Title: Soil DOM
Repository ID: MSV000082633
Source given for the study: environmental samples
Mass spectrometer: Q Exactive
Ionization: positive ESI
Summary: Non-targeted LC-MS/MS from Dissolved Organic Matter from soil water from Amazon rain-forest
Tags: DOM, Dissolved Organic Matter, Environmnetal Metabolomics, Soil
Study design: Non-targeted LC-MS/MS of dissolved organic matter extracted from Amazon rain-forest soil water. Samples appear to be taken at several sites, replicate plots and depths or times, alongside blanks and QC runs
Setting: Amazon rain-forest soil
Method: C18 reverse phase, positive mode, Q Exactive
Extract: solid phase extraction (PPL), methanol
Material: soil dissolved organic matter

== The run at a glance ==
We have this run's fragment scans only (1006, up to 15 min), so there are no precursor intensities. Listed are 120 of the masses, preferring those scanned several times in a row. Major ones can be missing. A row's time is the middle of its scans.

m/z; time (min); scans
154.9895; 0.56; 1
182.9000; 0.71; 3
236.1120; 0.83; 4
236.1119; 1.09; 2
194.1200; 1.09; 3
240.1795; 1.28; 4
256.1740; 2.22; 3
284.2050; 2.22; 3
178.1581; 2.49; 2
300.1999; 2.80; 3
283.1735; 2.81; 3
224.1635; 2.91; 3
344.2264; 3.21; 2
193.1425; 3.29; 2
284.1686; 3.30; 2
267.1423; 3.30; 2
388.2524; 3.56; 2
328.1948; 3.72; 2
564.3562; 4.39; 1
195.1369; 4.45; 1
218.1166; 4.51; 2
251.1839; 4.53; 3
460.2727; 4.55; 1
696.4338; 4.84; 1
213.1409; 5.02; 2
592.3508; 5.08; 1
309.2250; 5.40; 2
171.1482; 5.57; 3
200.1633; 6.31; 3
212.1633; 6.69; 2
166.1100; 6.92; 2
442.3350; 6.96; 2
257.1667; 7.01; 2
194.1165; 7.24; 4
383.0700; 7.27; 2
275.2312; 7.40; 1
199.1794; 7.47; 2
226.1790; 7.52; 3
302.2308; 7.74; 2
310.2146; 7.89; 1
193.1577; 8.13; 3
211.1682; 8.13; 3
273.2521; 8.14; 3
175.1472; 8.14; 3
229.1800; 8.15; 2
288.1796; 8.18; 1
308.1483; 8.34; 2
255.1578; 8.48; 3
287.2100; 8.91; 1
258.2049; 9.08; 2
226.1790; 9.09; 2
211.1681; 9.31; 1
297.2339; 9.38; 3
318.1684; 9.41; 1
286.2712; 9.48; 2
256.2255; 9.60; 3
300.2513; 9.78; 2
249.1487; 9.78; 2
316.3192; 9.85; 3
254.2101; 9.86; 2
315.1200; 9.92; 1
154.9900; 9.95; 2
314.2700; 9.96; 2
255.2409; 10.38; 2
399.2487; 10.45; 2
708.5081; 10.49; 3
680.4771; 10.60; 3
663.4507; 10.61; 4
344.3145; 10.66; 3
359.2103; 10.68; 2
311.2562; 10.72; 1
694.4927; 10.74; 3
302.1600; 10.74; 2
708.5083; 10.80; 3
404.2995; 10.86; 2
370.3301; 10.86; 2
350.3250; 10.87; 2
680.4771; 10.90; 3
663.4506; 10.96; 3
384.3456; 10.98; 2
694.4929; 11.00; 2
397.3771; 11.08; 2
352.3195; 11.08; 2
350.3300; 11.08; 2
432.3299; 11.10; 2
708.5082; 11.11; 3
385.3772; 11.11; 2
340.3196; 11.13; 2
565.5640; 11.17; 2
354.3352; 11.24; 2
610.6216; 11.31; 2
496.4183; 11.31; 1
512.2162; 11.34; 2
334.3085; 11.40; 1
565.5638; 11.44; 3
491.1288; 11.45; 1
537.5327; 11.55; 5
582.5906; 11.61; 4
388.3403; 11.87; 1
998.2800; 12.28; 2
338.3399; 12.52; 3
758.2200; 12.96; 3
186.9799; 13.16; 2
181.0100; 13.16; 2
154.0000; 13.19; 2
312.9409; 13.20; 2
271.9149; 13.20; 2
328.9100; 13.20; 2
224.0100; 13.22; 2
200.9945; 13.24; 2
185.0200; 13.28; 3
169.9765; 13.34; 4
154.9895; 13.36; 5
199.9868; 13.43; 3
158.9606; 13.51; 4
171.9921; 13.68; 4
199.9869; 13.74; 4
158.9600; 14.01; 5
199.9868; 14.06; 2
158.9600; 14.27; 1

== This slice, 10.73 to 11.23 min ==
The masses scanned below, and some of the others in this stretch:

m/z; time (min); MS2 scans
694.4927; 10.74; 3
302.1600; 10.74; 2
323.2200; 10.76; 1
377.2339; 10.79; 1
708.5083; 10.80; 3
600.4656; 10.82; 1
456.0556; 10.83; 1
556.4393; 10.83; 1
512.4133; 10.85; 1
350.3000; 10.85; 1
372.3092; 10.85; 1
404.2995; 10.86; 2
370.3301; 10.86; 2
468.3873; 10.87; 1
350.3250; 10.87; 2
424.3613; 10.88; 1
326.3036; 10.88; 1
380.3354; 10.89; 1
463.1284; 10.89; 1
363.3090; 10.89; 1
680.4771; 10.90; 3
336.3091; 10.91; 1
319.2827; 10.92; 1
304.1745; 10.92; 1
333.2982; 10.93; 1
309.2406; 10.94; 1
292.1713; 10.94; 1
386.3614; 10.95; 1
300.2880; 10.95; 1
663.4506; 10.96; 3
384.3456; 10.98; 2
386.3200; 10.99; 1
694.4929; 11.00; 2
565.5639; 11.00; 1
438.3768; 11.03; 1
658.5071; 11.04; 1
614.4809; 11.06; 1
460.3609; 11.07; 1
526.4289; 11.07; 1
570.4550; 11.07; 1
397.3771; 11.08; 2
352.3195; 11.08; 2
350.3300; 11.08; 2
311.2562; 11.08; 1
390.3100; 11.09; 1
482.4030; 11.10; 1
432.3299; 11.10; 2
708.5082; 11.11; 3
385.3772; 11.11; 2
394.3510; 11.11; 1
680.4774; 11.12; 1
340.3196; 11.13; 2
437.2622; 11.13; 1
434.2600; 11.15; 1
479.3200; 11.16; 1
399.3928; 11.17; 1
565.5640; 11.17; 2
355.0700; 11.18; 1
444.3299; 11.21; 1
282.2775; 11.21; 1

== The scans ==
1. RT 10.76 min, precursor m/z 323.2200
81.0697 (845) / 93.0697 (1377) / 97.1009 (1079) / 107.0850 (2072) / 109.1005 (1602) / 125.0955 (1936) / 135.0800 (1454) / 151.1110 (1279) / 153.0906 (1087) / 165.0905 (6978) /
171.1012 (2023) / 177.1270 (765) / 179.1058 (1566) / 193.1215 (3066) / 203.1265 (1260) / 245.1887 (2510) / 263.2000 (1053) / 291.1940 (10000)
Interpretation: Composition C19H31O4+; not identified further. Confidence 1.00.
Peaks:
  81.0697 = C6H9+
  93.0697 = C7H9+
  97.1009 = C7H13+
  107.0850 = C8H11+
  109.1005 = C8H13+
  125.0955 = C8H13O+ (C11H18O3 lost)
  135.0800 = C9H11O+ (C10H20O3 lost)
  151.1110 = C10H15O+ (C9H16O3 lost)
  153.0906 = C9H13O2+ (C10H18O2 lost)
  165.0905 = C10H13O2+ (C9H18O2 lost)
  171.1012 = C9H15O3+ (C10H16O lost)
  177.1270 = C12H17O+ (C7H14O3 lost)
  179.1058 = C11H15O2+ (C8H16O2 lost)
  193.1215 = C12H17O2+ (C7H14O2 lost)
  203.1265 = C10H19O4+ (C9H12 lost)
  245.1887 = C17H25O+ (C2H6O3 lost)
  263.2000 = C17H27O2+ (C2H4O2 lost)
  291.1940 = C18H27O3+ (CH4O lost)

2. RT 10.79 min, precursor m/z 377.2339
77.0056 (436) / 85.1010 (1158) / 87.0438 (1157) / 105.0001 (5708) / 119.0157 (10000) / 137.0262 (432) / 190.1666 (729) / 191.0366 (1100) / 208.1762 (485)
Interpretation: Likely formula C19H36O5S ([M+H]+, ion C19H37O5S+). Confidence 0.92. Likely class: Carboxylic acids and derivatives.
Peaks:
  77.0056 = C2H5OS+
  85.1010 = C6H13+
  87.0438 = C4H7O2+
  105.0001 = C3H5O2S+
  119.0157 = C4H7O2S+
  137.0262 = C4H9O3S+
  191.0366 = C7H11O4S+ (C12H26O lost)

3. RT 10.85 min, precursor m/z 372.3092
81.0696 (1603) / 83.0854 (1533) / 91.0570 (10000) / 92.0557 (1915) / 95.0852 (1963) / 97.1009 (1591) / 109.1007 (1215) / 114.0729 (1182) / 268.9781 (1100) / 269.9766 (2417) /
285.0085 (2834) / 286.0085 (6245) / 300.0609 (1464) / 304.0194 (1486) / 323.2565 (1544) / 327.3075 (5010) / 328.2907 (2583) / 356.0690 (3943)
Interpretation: Likely formula C21H38O4 ([M+NH4]+, ion C21H42NO4+). Much of the strong signal is not assigned to this ion.

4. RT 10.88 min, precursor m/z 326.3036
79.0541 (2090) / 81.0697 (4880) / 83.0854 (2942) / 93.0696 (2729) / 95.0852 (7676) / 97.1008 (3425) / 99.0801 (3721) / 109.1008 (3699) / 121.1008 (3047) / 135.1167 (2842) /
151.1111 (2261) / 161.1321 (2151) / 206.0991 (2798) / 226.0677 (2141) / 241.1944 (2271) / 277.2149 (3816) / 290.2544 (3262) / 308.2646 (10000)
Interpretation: Tentative composition C20H40NO2+. Confidence 0.86.
Peaks:
  79.0541 = C6H7+
  81.0697 = C6H9+
  83.0854 = C6H11+
  93.0696 = C7H9+
  95.0852 = C7H11+
  97.1008 = C7H13+
  99.0801 = C6H11O+
  109.1008 = C8H13+
  121.1008 = C9H13+
  135.1167 = C10H15+
  151.1111 = C10H15O+
  161.1321 = C12H17+

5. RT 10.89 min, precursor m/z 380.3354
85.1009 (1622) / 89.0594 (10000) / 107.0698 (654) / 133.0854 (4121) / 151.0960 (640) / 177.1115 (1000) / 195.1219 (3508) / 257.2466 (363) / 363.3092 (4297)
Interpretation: Likely 3,6,9,12-Tetraoxatetracosan-1-ol, CCCCCCCCCCCCOCCOCCOCCOCCO or a close isomer (C20H42O5, [M+NH4]+). Confidence 0.83. Likely class: Organooxygen compounds.
Peaks:
  85.1009 = C6H13+
  107.0698 = C4H11O3+
  151.0960 = C6H15O4+
  195.1219 = C8H19O5+ (C12H27N lost)
  363.3092 = C20H43O5+ (NH3 lost)

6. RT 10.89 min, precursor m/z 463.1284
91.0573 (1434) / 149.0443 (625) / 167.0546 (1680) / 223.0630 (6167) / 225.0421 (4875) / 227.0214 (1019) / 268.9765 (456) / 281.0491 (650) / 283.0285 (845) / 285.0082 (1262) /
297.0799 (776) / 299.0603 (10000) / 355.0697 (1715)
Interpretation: Reads as siloxane background ion. Confidence 0.92.

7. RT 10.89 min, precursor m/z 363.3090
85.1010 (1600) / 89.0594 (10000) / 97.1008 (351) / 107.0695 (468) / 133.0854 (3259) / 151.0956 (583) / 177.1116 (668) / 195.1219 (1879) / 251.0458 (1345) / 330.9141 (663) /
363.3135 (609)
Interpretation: Appears at about the same time as scan 5, and together they fit one molecule, C20H42O5, as [M+NH4]+ there and [M+H]+ here. The ion is then C20H43O5+.
Peaks:
  85.1010 = C6H13+
  107.0695 = C4H11O3+
  151.0956 = C6H15O4+
  195.1219 = C8H19O5+ (C12H24 lost)

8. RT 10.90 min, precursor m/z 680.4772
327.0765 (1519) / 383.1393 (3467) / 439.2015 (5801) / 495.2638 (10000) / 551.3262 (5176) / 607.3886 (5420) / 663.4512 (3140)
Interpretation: Likely Tris(2,4-di-tert-butylphenyl)phosphate, CC(C)(C)c1ccc(OP(=O)(Oc2ccc(C(C)(C)C)cc2C(C)(C)C)Oc2ccc(C(C)(C)C)cc2C(C)(C)C)c(C(C)(C)C)c1 (C42H63O4P, [M+NH4]+). Confidence 0.74. Likely class: Organic phosphoric acids and derivatives.
Candidates for C42H63O4P [M+NH4]+, with the chance of each:
  Tris(2,4-di-tert-butylphenyl)phosphate, CC(C)(C)c1ccc(OP(=O)(Oc2ccc(C(C)(C)C)cc2C(C)(C)C)Oc2ccc(C(C)(C)C)cc2C(C)(C)C)c(C(C)(C)C)c1, p=0.74
  none of these, p=0.26
Peaks:
  327.0765 = C18H16O4P+
  383.1393 = C22H24O4P+
  439.2015 = C26H32O4P+
  495.2638 = C30H40O4P+ (C12H27N lost)
  551.3262 = C34H48O4P+ (C8H19N lost)
  607.3886 = C38H56O4P+ (C4H11N lost)
  663.4512 = C42H64O4P+ (NH3 lost)

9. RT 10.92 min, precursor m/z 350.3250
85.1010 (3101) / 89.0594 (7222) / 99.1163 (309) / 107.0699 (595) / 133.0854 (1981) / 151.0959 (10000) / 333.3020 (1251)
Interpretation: Tentatively 2-[2-(2-tridecoxyethoxy)ethoxy]ethanol, CCCCCCCCCCCCCOCCOCCOCCO or a related isomer (C19H40O4, [M+NH4]+). Confidence 0.57. Likely class: Organooxygen compounds.
Peaks:
  85.1010 = C6H13+
  107.0699 = C4H11O3+
  151.0959 = C6H15O4+ (C13H29N lost)

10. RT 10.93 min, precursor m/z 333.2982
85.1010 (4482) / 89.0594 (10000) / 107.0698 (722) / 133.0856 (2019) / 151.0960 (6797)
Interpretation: Elutes with scan 9, and the two masses fit one molecule, C19H40O4, as [M+NH4]+ there and [M+H]+ here. Tentatively 2-[2-(2-tridecoxyethoxy)ethoxy]ethanol, CCCCCCCCCCCCCOCCOCCOCCO or a related isomer (C19H40O4, [M+H]+). Confidence 0.62. Likely class: Organooxygen compounds.
Peaks:
  85.1010 = C6H13+
  107.0698 = C4H11O3+
  151.0960 = C6H15O4+ (C13H26 lost)

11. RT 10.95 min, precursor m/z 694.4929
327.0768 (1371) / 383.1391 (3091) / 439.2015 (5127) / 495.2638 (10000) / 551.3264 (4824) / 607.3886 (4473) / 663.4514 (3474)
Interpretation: Losses from the precursor: CH5N to 663.4514. Tentative formulas, best first: C43H69NO4P+, score 0.18.

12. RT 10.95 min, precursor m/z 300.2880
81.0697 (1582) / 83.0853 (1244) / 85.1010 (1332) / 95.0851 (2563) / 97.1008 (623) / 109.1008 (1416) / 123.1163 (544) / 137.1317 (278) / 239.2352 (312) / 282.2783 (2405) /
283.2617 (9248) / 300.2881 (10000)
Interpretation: Composition C18H38NO2+; not identified further. Confidence 1.00. Likely class: Organonitrogen compounds. May be an in-source fragment.
Peaks:
  81.0697 = C6H9+
  83.0853 = C6H11+
  85.1010 = C6H13+
  95.0851 = C7H11+
  97.1008 = C7H13+
  109.1008 = C8H13+
  123.1163 = C9H15+
  282.2783 = C18H36NO+ (H2O lost)
  283.2617 = C18H35O2+ (NH3 lost)
  300.2881 = C18H38NO2+ precursor

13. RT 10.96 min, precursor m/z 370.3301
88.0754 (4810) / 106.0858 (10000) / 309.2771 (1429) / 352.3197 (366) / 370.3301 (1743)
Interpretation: Lipid FA 18:1 amide of diethanolamine (C22H43NO3, [M+H]+); chains and positions are not fixed. Confidence 0.92.
Peaks:
  88.0754 = C4H10NO+
  106.0858 = C4H12NO2+
  309.2771 = C20H37O2+ (C2H7NO lost)
  370.3301 = C22H44NO3+ precursor

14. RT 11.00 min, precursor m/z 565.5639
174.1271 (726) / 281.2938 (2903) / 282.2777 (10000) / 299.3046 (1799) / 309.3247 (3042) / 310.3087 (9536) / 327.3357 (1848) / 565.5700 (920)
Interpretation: Likely N-[2-(hexadecanoylamino)ethyl]octadecanamide, CCCCCCCCCCCCCCCCCC(=O)NCCNC(=O)CCCCCCCCCCCCCCC or a close isomer (C36H72N2O2, [M+H]+). Confidence 0.73. Likely class: Fatty Acyls.
Peaks:
  174.1271 = C12H16N+
  281.2938 = C18H37N2+
  282.2777 = C18H36NO+
  299.3046 = C18H39N2O+
  309.3247 = C20H41N2+
  310.3087 = C20H40NO+
  327.3357 = C20H43N2O+
  565.5700 = C36H73N2O2+ precursor

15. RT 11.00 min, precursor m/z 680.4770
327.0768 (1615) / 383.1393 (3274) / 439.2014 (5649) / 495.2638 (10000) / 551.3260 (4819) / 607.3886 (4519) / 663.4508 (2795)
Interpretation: Likely Tris(2,4-di-tert-butylphenyl)phosphate, CC(C)(C)c1ccc(OP(=O)(Oc2ccc(C(C)(C)C)cc2C(C)(C)C)Oc2ccc(C(C)(C)C)cc2C(C)(C)C)c(C(C)(C)C)c1 (C42H63O4P, [M+NH4]+). Confidence 0.74. Likely class: Organic phosphoric acids and derivatives.
Candidates for C42H63O4P [M+NH4]+, with the chance of each:
  Tris(2,4-di-tert-butylphenyl)phosphate, CC(C)(C)c1ccc(OP(=O)(Oc2ccc(C(C)(C)C)cc2C(C)(C)C)Oc2ccc(C(C)(C)C)cc2C(C)(C)C)c(C(C)(C)C)c1, p=0.74
  none of these, p=0.26
Peaks:
  327.0768 = C18H16O4P+
  383.1393 = C22H24O4P+
  439.2014 = C26H32O4P+
  495.2638 = C30H40O4P+ (C12H27N lost)
  551.3260 = C34H48O4P+ (C8H19N lost)
  607.3886 = C38H56O4P+ (C4H11N lost)
  663.4508 = C42H64O4P+ (NH3 lost)

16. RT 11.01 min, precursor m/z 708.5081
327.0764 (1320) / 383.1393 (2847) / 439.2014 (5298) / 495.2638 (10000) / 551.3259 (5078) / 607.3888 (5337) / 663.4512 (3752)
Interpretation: Losses from the precursor: C2H7N to 663.4512. Tentative formulas, best first: C44H71NO4P+, score 0.18.

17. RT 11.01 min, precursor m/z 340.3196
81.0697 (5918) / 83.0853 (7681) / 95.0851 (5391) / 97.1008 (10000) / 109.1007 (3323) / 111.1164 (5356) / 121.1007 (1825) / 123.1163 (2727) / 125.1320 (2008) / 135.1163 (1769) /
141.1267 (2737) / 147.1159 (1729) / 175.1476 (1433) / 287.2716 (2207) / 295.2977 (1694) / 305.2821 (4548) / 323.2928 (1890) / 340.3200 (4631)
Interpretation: Composition C21H42NO2+; not identified further. Confidence 0.99.
Peaks:
  81.0697 = C6H9+
  83.0853 = C6H11+
  95.0851 = C7H11+
  97.1008 = C7H13+
  109.1007 = C8H13+
  111.1164 = C8H15+
  121.1007 = C9H13+
  123.1163 = C9H15+
  125.1320 = C9H17+
  135.1163 = C10H15+
  141.1267 = C9H17O+ (C12H25NO lost)
  147.1159 = C11H15+
  175.1476 = C13H19+
  287.2716 = C21H35+ (2 H2O + NH3 lost)
  295.2977 = C20H39O+ (CH3NO lost)
  305.2821 = C21H37O+ (H2O + NH3 lost)
  323.2928 = C21H39O2+ (NH3 lost)
  340.3200 = C21H42NO2+ precursor

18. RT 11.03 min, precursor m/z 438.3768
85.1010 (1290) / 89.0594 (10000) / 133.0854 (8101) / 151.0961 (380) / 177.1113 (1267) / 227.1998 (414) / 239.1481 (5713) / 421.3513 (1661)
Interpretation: Likely formula C23H48O6 ([M+NH4]+, ion C23H52NO6+). Confidence 0.97. Likely class: Organooxygen compounds.
Peaks:
  85.1010 = C6H13+
  227.1998 = C14H27O2+
  239.1481 = C10H23O6+ (C13H29N lost)
  421.3513 = C23H49O6+ (NH3 lost)

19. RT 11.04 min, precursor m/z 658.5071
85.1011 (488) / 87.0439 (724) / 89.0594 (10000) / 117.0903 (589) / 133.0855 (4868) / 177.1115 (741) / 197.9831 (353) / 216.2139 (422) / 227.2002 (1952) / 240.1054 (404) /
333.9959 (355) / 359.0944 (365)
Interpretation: Likely formula C33H68O11 ([M+NH4]+, ion C33H72NO11+). Confidence 0.97. Likely class: Organooxygen compounds.
Candidates for C33H68O11 [M+NH4]+, with the chance of each:
  C13-Alcohol-10-ethoxylate, CCCCCCCCCCCCCOCCOCCOCCOCCOCCOCCOCCOCCOCCOCCO, p=0.43
  CC(C)CCCCCCCCCCOCCOCCOCCOCCOCCOCCOCCOCCOCCOCCO, p=0.05
  none of these, p=0.52
Peaks:
  85.1011 = C6H13+
  87.0439 = C4H7O2+
  89.0594 = C4H9O2+
  117.0903 = C6H13O2+
  133.0855 = C6H13O3+
  177.1115 = C8H17O4+
  227.2002 = C14H27O2+

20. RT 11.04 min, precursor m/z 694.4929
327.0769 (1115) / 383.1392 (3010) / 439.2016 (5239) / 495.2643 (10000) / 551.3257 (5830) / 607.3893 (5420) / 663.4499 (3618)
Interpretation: Losses from the precursor: CH5N to 663.4499. Tentative formulas, best first: C43H69NO4P+, score 0.28.

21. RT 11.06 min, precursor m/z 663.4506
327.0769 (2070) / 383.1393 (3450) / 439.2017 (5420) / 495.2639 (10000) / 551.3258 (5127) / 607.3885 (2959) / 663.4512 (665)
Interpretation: Comes out with scan 8, and the two masses fit one molecule, C42H63O4P, as [M+NH4]+ there and [M+H]+ here. Tris(2,4-di-tert-butylphenyl)phosphate, C42H63O4P, [M+H]+, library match (level 2). SMILES CC(C)(C)c1ccc(OP(=O)(Oc2ccc(C(C)(C)C)cc2C(C)(C)C)Oc2ccc(C(C)(C)C)cc2C(C)(C)C)c(C(C)(C)C)c1. Belongs to Organic acids and derivatives / Organic phosphoric acids and derivatives.
Peaks:
  383.1393 = C22H24O4P+
  439.2017 = C26H32O4P+
  495.2639 = C30H40O4P+ (C12H24 lost)
  551.3258 = C34H48O4P+ (C8H16 lost)
  607.3885 = C38H56O4P+ (C4H8 lost)
  663.4512 = C42H64O4P+ precursor

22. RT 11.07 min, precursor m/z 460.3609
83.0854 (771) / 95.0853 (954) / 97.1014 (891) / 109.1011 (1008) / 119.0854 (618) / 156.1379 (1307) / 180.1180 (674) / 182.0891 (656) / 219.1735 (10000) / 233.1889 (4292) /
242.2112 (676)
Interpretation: Tentative composition C23H51NNaO6+. Another ion of the same compound would help confirm this. Confidence 0.60.
Peaks:
  83.0854 = C6H11+
  95.0853 = C7H11+
  97.1014 = C7H13+
  109.1011 = C8H13+
  119.0854 = C9H11+
  156.1379 = C9H18NO+
  219.1735 = C15H23O+
  233.1889 = C16H25O+
  242.2112 = C14H28NO2+

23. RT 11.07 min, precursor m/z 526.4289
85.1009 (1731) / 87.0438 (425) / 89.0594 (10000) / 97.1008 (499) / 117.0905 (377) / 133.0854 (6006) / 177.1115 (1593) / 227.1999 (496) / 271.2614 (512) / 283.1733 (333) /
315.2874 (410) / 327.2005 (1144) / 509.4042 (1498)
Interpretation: Likely formula C27H56O8 ([M+NH4]+, ion C27H60NO8+). Confidence 0.96. Likely class: Organooxygen compounds.
Candidates for C27H56O8 [M+NH4]+, with the chance of each:
  CCCCCCCCCCCCCOCCOCCOCCOCCOCCOCCOCCO, p=0.19
  CCCCCCCCCCCC(C)OCCOCCOCCOCCOCCOCCOCCO (in silico), p=0.10
  none of these, p=0.71
Peaks:
  85.1009 = C6H13+
  87.0438 = C4H7O2+
  97.1008 = C7H13+
  227.1999 = C14H27O2+
  271.2614 = C17H35O2+
  327.2005 = C14H31O8+ (C13H29N lost)
  509.4042 = C27H57O8+ (NH3 lost)

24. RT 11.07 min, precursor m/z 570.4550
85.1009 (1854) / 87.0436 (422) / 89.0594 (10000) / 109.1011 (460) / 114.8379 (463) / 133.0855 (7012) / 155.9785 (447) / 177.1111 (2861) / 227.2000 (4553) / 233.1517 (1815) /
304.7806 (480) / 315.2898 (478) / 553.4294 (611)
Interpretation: Likely formula C29H60O9 ([M+NH4]+, ion C29H64NO9+). Confidence 0.93. Likely class: Organooxygen compounds.
Peaks:
  85.1009 = C6H13+
  87.0436 = C4H7O2+
  89.0594 = C4H9O2+
  109.1011 = C8H13+
  133.0855 = C6H13O3+
  177.1111 = C8H17O4+
  227.2000 = C14H27O2+
  233.1517 = C15H21O2+
  553.4294 = C29H61O9+ (NH3 lost)

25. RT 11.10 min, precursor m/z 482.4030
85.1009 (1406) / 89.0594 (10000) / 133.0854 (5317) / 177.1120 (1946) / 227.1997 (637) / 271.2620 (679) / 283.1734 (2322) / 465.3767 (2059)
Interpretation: Likely formula C25H52O7 ([M+NH4]+, ion C25H56NO7+). Confidence 0.98. Likely class: Organooxygen compounds.
Peaks:
  85.1009 = C6H13+
  227.1997 = C14H27O2+
  283.1734 = C12H27O7+ (C13H29N lost)
  465.3767 = C25H53O7+ (NH3 lost)

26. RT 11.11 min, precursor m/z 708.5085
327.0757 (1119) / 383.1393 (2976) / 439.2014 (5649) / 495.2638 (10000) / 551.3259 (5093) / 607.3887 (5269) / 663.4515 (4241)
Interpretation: Losses from the precursor: C2H7N to 663.4515. Tentative formulas, best first: C44H71NO4P+, score 0.13.

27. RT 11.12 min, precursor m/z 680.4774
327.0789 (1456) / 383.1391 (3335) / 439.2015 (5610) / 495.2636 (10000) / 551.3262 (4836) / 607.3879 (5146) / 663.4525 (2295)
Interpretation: Likely Tris(2,4-di-tert-butylphenyl)phosphate, CC(C)(C)c1ccc(OP(=O)(Oc2ccc(C(C)(C)C)cc2C(C)(C)C)Oc2ccc(C(C)(C)C)cc2C(C)(C)C)c(C(C)(C)C)c1 (C42H63O4P, [M+NH4]+). Confidence 0.74. Likely class: Organic phosphoric acids and derivatives.
Candidates for C42H63O4P [M+NH4]+, with the chance of each:
  Tris(2,4-di-tert-butylphenyl)phosphate, CC(C)(C)c1ccc(OP(=O)(Oc2ccc(C(C)(C)C)cc2C(C)(C)C)Oc2ccc(C(C)(C)C)cc2C(C)(C)C)c(C(C)(C)C)c1, p=0.74
  none of these, p=0.26
Peaks:
  383.1391 = C22H24O4P+
  439.2015 = C26H32O4P+
  495.2636 = C30H40O4P+ (C12H27N lost)
  551.3262 = C34H48O4P+ (C8H19N lost)
  607.3879 = C38H56O4P+ (C4H11N lost)
  663.4525 = C42H64O4P+ (NH3 lost)

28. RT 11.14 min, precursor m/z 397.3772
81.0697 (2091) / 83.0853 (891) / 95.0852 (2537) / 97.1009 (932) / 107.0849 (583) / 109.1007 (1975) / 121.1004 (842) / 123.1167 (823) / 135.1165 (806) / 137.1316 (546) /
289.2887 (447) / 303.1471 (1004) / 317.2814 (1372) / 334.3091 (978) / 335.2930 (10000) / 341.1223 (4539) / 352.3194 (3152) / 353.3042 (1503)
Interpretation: Tentative composition C24H49N2O2+. Another ion of the same compound would help confirm this. Much of the strong signal is not assigned to this ion.

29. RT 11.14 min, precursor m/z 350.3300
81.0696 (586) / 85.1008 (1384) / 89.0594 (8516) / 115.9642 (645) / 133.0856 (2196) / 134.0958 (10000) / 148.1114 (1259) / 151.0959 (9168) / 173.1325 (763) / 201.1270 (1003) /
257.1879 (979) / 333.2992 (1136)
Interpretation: Low-mass fragments fit 148.1114 C10H14N+, 134.0958 C9H12N+, 133.0856 C6H13O3+, 89.0594 C4H9O2+, 85.1008 C6H13+, 81.0696 C6H9+. Possible markers: 133.0856 (polyethylene glycol unit), 89.0594 (polyethylene glycol unit).

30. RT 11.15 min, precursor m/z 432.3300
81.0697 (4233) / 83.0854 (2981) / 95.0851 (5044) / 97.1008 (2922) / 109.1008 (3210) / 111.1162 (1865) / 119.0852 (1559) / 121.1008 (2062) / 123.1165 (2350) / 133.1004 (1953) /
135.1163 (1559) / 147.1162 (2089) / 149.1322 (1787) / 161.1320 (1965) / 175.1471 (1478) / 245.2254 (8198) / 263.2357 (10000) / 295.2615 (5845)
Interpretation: Composition C23H46NO6+; not identified further. Confidence 1.00. Likely class: Fatty Acyls.
Peaks:
  81.0697 = C6H9+
  83.0854 = C6H11+
  95.0851 = C7H11+
  97.1008 = C7H13+
  109.1008 = C8H13+
  111.1162 = C8H15+
  119.0852 = C9H11+
  121.1008 = C9H13+
  123.1165 = C9H15+
  133.1004 = C10H13+
  135.1163 = C10H15+
  147.1162 = C11H15+
  149.1322 = C11H17+
  161.1320 = C12H17+
  175.1471 = C13H19+
  295.2615 = C19H35O2+ (C4H11NO4 lost)

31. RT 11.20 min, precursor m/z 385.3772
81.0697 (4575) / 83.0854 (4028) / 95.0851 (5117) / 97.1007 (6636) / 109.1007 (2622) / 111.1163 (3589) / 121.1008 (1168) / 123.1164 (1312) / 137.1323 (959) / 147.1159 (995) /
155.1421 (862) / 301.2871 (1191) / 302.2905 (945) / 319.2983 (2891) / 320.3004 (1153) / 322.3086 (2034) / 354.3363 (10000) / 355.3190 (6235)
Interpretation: Losses from the precursor: CH5N to 354.3363. Low-mass fragments fit 155.1421 C10H19O+, 147.1159 C11H15+, 137.1323 C10H17+, 123.1164 C9H15+, 121.1008 C9H13+, 111.1163 C8H15+, 109.1007 C8H13+, 97.1007 C7H13+, 95.0851 C7H11+, 83.0854 C6H11+, 81.0697 C6H9+.

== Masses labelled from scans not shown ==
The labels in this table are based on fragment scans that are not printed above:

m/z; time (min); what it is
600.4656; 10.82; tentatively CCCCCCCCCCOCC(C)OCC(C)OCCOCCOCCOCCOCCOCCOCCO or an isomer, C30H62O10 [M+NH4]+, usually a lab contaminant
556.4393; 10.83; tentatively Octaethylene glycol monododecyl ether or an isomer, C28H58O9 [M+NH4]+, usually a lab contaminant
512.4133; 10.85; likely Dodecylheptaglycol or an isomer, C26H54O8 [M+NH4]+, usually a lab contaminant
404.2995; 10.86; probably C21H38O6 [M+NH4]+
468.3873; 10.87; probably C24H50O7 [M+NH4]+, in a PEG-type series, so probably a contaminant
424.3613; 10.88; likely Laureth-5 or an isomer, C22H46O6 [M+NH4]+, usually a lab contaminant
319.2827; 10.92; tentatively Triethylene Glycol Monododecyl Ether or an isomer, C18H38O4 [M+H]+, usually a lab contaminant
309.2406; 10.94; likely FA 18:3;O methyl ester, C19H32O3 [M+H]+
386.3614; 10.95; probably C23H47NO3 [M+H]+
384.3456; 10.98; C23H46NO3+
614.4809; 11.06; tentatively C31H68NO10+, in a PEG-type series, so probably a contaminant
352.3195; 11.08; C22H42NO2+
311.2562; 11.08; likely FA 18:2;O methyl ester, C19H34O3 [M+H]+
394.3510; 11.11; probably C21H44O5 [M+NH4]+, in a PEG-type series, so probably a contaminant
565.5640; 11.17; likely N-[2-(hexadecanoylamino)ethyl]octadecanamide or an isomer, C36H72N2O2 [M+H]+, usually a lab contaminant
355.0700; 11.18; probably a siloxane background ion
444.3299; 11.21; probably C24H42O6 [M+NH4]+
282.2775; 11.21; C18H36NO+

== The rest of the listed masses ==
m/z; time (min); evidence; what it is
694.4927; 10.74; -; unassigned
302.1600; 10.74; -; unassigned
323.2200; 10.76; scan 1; C19H31O4+
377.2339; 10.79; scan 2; probably C19H36O5S [M+H]+
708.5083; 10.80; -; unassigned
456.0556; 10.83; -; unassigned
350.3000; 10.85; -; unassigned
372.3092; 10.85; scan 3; probably C21H38O4 [M+NH4]+ (the spectrum may be mixed)
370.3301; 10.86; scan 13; FA 18:1 amide of diethanolamine, C22H43NO3 [M+H]+, usually a lab contaminant
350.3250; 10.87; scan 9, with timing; probably [M+NH4]+ of the molecule that gives 333.2982 (tentatively 2-[2-(2-tridecoxyethoxy)ethoxy]ethanol or an isomer), usually a lab contaminant
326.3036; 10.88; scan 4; tentatively C20H40NO2+
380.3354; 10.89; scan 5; likely 3,6,9,12-Tetraoxatetracosan-1-ol or an isomer, C20H42O5 [M+NH4]+, usually a lab contaminant
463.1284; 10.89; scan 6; probably a siloxane background ion
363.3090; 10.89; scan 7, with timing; probably [M+H]+ of the molecule that gives 380.3354 (likely 3,6,9,12-Tetraoxatetracosan-1-ol or an isomer), usually a lab contaminant
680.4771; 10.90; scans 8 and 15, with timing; probably [M+NH4]+ of the molecule that gives 663.4506 (putatively Tris(2,4-di-tert-butylphenyl)phosphate), usually a lab contaminant
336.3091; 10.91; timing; probably [M+NH4]+ of the molecule that gives 319.2827 (tentatively Triethylene Glycol Monododecyl Ether or an isomer), usually a lab contaminant
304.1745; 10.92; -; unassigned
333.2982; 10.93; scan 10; tentatively 2-[2-(2-tridecoxyethoxy)ethoxy]ethanol or an isomer, C19H40O4 [M+H]+, usually a lab contaminant
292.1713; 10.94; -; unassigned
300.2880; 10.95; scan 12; C18H38NO2+
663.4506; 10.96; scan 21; putatively Tris(2,4-di-tert-butylphenyl)phosphate, C42H63O4P [M+H]+, usually a lab contaminant
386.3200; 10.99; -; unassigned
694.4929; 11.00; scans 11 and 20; unassigned
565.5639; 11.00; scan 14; likely N-[2-(hexadecanoylamino)ethyl]octadecanamide or an isomer, C36H72N2O2 [M+H]+, usually a lab contaminant
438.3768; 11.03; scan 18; probably C23H48O6 [M+NH4]+, in a PEG-type series, so probably a contaminant
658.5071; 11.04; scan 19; probably C33H68O11 [M+NH4]+, in a PEG-type series, so probably a contaminant
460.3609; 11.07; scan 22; tentatively C23H51NNaO6+
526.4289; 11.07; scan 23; probably C27H56O8 [M+NH4]+, in a PEG-type series, so probably a contaminant
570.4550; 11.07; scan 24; probably C29H60O9 [M+NH4]+, in a PEG-type series, so probably a contaminant
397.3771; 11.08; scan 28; tentatively C24H49N2O2+ (the spectrum may be mixed)
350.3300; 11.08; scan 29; unassigned
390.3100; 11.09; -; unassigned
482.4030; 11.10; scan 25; probably C25H52O7 [M+NH4]+, in a PEG-type series, so probably a contaminant
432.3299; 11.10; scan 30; C23H46NO6+
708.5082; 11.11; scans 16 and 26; unassigned
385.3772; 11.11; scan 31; unassigned
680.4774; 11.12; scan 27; likely Tris(2,4-di-tert-butylphenyl)phosphate, C42H63O4P [M+NH4]+, usually a lab contaminant
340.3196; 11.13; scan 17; C21H42NO2+
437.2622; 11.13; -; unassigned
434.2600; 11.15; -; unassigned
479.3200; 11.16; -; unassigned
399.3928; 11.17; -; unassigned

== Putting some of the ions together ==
- At 10.89 min, 2 masses probably come from one molecule, likely 3,6,9,12-Tetraoxatetracosan-1-ol or an isomer (C20H42O5), usually a lab contaminant: 380.3354 [M+NH4]+ and 363.3090 [M+H]+.
- At 10.92 min, 2 masses probably come from one molecule, tentatively Triethylene Glycol Monododecyl Ether or an isomer (C18H38O4), usually a lab contaminant: 319.2827 [M+H]+ and 336.3091 [M+NH4]+.
- At 10.93 min, 2 masses probably come from one molecule, tentatively 2-[2-(2-tridecoxyethoxy)ethoxy]ethanol or an isomer (C19H40O4), usually a lab contaminant: 333.2982 [M+H]+ and 350.3250 [M+NH4]+.
- At 10.96 min, 2 masses probably come from one molecule, putatively Tris(2,4-di-tert-butylphenyl)phosphate (C42H63O4P), usually a lab contaminant: 663.4506 [M+H]+ and 680.4771 [M+NH4]+.